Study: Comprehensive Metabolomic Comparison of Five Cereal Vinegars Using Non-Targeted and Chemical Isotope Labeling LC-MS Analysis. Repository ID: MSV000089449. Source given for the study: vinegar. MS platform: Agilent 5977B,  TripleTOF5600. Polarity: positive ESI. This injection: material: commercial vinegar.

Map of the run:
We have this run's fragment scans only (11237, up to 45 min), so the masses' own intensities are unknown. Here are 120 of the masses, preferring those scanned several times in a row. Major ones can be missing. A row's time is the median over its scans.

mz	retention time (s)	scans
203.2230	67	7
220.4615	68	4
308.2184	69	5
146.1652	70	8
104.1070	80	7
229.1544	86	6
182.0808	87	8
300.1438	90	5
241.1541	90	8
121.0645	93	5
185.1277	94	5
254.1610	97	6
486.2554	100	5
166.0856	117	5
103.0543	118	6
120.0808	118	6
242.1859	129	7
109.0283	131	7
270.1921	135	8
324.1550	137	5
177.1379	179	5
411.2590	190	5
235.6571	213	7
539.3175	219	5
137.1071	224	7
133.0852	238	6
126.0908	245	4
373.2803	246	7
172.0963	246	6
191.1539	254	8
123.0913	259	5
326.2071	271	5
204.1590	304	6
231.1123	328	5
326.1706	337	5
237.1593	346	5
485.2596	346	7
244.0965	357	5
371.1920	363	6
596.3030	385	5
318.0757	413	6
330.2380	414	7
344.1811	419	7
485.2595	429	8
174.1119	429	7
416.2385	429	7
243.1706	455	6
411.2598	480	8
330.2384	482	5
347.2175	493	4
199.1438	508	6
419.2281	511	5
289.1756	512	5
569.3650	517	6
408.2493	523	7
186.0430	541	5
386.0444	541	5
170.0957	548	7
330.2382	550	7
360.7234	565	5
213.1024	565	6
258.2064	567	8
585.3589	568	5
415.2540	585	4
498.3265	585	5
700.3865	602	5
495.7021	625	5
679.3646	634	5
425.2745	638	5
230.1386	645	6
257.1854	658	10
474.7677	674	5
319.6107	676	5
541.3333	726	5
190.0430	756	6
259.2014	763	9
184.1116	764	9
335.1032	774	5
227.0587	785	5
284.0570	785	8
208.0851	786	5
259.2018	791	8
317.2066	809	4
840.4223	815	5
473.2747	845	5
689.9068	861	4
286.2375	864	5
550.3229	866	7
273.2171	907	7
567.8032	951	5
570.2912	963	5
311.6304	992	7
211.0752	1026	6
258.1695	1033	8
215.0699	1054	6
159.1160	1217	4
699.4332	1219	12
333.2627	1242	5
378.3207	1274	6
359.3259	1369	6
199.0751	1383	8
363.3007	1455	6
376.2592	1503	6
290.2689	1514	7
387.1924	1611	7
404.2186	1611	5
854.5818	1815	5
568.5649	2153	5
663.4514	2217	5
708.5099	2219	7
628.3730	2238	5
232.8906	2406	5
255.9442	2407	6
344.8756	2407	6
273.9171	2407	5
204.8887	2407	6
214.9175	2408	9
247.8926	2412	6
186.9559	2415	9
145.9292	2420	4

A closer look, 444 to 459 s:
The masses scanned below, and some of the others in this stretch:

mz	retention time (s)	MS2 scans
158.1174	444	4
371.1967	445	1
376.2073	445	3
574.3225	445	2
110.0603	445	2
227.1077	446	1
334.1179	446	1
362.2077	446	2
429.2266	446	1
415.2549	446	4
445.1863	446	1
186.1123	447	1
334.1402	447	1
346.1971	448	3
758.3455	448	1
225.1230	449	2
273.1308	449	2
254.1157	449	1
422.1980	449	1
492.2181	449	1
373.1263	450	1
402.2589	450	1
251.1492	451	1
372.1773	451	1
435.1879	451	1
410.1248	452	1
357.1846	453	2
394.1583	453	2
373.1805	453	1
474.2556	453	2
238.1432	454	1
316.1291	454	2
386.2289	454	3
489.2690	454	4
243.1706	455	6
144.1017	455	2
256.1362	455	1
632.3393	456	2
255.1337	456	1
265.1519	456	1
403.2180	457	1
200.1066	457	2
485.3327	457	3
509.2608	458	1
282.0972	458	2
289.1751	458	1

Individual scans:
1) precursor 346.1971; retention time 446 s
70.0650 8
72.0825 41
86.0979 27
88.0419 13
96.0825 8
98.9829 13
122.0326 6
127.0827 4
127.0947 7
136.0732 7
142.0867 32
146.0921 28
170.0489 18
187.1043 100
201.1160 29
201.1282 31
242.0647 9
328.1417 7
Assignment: Tentative composition C15H28N3O6+. This scan alone may not settle the call.

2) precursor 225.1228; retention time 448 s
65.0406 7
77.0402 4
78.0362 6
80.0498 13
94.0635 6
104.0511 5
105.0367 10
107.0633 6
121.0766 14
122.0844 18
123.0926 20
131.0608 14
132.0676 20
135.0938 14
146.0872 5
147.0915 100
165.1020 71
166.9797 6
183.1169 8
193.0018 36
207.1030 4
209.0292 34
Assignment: Ion C11H17N2O3+, likely [M+H]+ of C11H16N2O3; structure open. Estimated probability 0.99. Class: Diazines.
Assigned peaks:
  165.1020 C9H13N2O+ (loss of C2H4O2)
  147.0915 C9H11N2+ (loss of C2H6O3)
  132.0676 C8H8N2+•
  131.0608 C8H7N2+
  123.0926 C7H11N2+
  122.0844 C7H10N2+•
  121.0766 C7H9N2+
  80.0498 C5H6N+

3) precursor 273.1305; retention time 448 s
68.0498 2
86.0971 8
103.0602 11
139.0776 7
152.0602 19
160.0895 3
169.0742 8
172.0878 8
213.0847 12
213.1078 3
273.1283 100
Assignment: Fragments with one fitting formula: 68.0498 C4H6N+.

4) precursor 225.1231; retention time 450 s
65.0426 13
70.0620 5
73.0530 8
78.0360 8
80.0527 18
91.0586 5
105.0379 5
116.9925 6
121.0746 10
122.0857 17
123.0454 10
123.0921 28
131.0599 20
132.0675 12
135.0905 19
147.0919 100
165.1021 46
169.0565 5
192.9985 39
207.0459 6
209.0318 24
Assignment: Tentative composition C11H17N2O3+. This ion alone may not settle the call. Estimated probability 0.71.
Assigned peaks:
  165.1021 C9H13N2O+ (loss of C2H4O2)
  147.0919 C9H11N2+ (loss of C2H6O3)
  132.0675 C8H8N2+•
  131.0599 C8H7N2+
  123.0921 C7H11N2+

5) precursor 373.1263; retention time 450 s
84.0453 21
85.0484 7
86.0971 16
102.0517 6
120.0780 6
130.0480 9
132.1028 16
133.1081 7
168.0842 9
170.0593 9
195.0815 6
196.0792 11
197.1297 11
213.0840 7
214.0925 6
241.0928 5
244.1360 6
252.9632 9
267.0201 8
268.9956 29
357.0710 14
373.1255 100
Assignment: Fragments with one fitting formula: 132.1028 C6H14NO2+, 86.0971 C5H12N+, 84.0453 C4H6NO+.

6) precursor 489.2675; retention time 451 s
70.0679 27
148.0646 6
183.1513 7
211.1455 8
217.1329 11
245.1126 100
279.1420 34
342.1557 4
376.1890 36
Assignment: Ion C25H37N4O6+, likely [M+H]+ of C25H36N4O6; structure open. This scan alone may not settle the call. Estimated probability 0.76.
Assigned peaks:
  245.1126 C10H17N2O5+
  217.1329 C13H17N2O+
  211.1455 C11H19N2O2+

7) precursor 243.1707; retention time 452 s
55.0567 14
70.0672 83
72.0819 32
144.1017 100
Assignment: Tentatively CCOC(=O)C1CCCN1C(=O)C(N)C(C)C or a related isomer (C12H22N2O3, [M+H]+). Estimated probability 0.66. Class: Carboxylic acids and derivatives.
Assigned peaks:
  144.1017 C7H14NO2+ (loss of C5H9NO)
  72.0819 C4H10N+

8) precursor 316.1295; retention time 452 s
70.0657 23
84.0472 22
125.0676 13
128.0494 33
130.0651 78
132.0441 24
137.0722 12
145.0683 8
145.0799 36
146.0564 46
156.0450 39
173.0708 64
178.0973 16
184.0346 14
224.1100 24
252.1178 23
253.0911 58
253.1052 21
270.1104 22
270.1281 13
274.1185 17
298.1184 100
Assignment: Ion C16H18N3O4+, likely [M+H]+ of C16H17N3O4; structure open. Estimated probability 0.92.
Assigned peaks:
  298.1184 C16H16N3O3+ (loss of H2O)
  274.1185 C14H16N3O3+ (loss of C2H2O)
  253.1052 C11H15N3O4+•
  184.0346 C6H6N3O4+
  178.0973 C9H12N3O+
  173.0708 C10H9N2O+
  156.0450 C10H6NO+
  146.0564 C4H8N3O3+
  137.0722 C7H9N2O+
  132.0441 C8H6NO+
  130.0651 C9H8N+
  128.0494 C9H6N+
  70.0657 C4H8N+

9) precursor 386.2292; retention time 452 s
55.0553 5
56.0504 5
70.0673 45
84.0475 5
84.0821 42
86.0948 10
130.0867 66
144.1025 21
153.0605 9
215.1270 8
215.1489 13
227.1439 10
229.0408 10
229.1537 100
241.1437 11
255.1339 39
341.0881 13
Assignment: Ion C18H32N3O6+, likely [M+H]+ of C18H31N3O6; structure open. Estimated probability 0.74.
Assigned peaks:
  255.1339 C12H19N2O4+
  241.1437 C13H21O4+
  229.1537 C11H21N2O3+
  227.1439 C16H19O+
  144.1025 C7H14NO2+
  130.0867 C6H12NO2+
  56.0504 C3H6N+
  55.0553 C4H7+

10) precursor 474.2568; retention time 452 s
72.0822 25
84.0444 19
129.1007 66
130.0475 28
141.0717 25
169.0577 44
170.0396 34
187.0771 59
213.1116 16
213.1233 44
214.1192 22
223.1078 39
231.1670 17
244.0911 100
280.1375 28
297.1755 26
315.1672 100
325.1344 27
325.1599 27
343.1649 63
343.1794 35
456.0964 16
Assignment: Fragments with one fitting formula: 84.0444 C4H6NO+.

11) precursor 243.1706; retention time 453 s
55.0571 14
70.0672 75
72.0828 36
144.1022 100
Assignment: Tentatively CCOC(=O)C1CCCN1C(=O)C(N)C(C)C or a related isomer (C12H22N2O3, [M+H]+). Much of the strong signal is not assigned to this ion.

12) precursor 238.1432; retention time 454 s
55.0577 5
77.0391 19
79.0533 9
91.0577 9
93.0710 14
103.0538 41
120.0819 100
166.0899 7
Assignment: Ion formula C13H20NO3+; adduct and structure open. Estimated probability 1.00. Class: Carboxylic acids and derivatives.
Assigned peaks:
  120.0819 C8H10N+
  103.0538 C8H7+
  93.0710 C7H9+
  79.0533 C6H7+
  77.0391 C6H5+

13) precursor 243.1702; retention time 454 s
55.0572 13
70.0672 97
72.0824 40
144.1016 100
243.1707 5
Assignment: Tentatively CCOC(=O)C1CCCN1C(=O)C(N)C(C)C or a related isomer (C12H22N2O3, [M+H]+). Much of the strong signal is not assigned to this ion.

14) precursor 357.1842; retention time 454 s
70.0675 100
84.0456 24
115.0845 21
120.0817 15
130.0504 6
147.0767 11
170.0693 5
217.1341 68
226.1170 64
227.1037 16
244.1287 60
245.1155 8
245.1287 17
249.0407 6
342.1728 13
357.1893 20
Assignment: Fragments with one fitting formula: 130.0504 C5H8NO3+, 120.0817 C8H10N+, 84.0456 C4H6NO+.

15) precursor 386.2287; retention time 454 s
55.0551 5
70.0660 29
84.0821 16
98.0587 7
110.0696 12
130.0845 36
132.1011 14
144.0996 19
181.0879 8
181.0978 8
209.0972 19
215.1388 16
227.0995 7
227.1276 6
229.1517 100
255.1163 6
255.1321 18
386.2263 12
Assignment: Ion formula C18H32N3O6+; adduct and structure open. This scan alone may not settle the call.

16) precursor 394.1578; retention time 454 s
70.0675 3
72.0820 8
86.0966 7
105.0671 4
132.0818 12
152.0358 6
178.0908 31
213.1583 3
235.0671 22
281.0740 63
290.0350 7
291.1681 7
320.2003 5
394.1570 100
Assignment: Ion formula C16H25N3NaO7+; adduct and structure open. This ion alone may not settle the call. Estimated probability 0.95.
Assigned peaks:
  394.1570 C16H25N3NaO7+ precursor
  291.1681 C14H24N2NaO3+
  281.0740 C10H14N2NaO6+
  132.0818 C9H10N+
  86.0966 C5H12N+

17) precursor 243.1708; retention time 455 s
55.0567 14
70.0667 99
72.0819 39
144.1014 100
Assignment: Tentatively CCOC(=O)C1CCCN1C(=O)C(N)C(C)C or a related isomer (C12H22N2O3, [M+H]+). Estimated probability 0.66. Class: Carboxylic acids and derivatives.
Assigned peaks:
  144.1014 C7H14NO2+ (loss of C5H9NO)
  72.0819 C4H10N+

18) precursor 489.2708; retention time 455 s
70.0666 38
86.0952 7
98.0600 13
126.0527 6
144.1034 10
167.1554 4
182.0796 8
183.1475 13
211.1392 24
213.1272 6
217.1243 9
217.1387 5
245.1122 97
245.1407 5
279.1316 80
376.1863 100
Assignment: Ion C25H37N4O6+, likely [M+H]+ of C25H36N4O6; structure open. Estimated probability 0.98. Class: Polypeptides.
Possible structures for C25H36N4O6 [M+H]+ (probability):
  CCC(C)C(N)C(=O)N1CCCC1C(=O)N1CCCC1C(=O)NC(Cc1ccc(O)cc1)C(=O)O (in silico), p=0.08
  CC(C)CC(N)C(=O)N1CCCC1C(=O)N1CCCC1C(=O)NC(Cc1ccc(O)cc1)C(=O)O (in silico), p=0.04
  other, p=0.88
Assigned peaks:
  376.1863 C19H26N3O5+
  279.1316 C9H19N4O6+
  245.1407 C13H17N4O+
  245.1122 C10H17N2O5+
  213.1272 C15H17O+
  211.1392 C6H19N4O4+
  167.1554 C10H19N2+
  98.0600 C5H8NO+

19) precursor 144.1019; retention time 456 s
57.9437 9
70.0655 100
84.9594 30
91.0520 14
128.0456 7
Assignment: Ion formula C7H14NO2+; adduct and structure open. Estimated probability 0.96.
Assigned peaks:
  70.0655 C4H8N+ (loss of C3H6O2)

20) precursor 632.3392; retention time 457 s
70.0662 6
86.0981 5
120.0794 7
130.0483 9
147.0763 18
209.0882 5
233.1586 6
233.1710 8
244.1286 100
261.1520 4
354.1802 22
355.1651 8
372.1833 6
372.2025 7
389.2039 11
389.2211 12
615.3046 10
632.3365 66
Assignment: Fragments with one fitting formula: 147.0763 C5H11N2O3+, 70.0662 C4H8N+.

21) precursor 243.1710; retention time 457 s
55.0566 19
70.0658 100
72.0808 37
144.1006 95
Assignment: Tentatively CCOC(=O)C1CCCN1C(=O)C(N)C(C)C or a related isomer (C12H22N2O3, [M+H]+). Estimated probability 0.66. Class: Carboxylic acids and derivatives.
Assigned peaks:
  72.0808 C4H10N+
  70.0658 C4H8N+

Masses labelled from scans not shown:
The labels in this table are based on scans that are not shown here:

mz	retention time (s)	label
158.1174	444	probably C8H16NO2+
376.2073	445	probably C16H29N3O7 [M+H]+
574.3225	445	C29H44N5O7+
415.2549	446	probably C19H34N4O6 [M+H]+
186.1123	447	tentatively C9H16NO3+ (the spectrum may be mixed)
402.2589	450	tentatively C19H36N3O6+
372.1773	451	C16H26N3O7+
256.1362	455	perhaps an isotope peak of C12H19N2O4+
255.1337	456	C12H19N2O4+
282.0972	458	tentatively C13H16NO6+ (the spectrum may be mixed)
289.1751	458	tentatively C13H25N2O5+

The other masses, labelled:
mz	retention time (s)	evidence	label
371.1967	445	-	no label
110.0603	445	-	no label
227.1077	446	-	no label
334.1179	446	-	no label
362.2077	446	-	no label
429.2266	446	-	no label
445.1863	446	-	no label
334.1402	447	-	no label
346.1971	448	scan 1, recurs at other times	tentatively C15H28N3O6+ (perhaps background, or a peak's tail)
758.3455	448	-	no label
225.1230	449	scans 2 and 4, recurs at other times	probably C11H16N2O3 [M+H]+ (perhaps background, or a peak's tail)
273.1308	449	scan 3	no label
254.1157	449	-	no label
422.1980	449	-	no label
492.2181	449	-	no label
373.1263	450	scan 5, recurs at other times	no label (perhaps background, or a peak's tail)
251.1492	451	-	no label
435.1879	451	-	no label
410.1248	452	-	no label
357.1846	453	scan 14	no label
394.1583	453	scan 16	probably C16H25N3NaO7+
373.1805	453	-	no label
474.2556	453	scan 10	no label
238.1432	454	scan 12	C13H20NO3+
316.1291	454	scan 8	probably C16H17N3O4 [M+H]+
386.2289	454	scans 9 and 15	probably C18H31N3O6 [M+H]+
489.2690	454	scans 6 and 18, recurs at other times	probably C25H36N4O6 [M+H]+ (perhaps background, or a peak's tail)
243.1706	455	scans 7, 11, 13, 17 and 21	tentatively CCOC(=O)C1CCCN1C(=O)C(N)C(C)C or an isomer, C12H22N2O3 [M+H]+
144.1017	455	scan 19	C7H14NO2+
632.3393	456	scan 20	no label
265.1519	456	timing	probably [M+Na]+ of the molecule that gives 243.1706 (tentatively CCOC(=O)C1CCCN1C(=O)C(N)C(C)C or an isomer)
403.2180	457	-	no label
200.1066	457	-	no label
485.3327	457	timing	probably [2M+H]+ of the molecule that gives 243.1706 (tentatively CCOC(=O)C1CCCN1C(=O)C(N)C(C)C or an isomer)
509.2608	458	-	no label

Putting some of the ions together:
- At 455 s, 3 masses probably come from one molecule, tentatively CCOC(=O)C1CCCN1C(=O)C(N)C(C)C or an isomer (C12H22N2O3): 243.1706 [M+H]+, 265.1519 [M+Na]+ and 485.3327 [2M+H]+.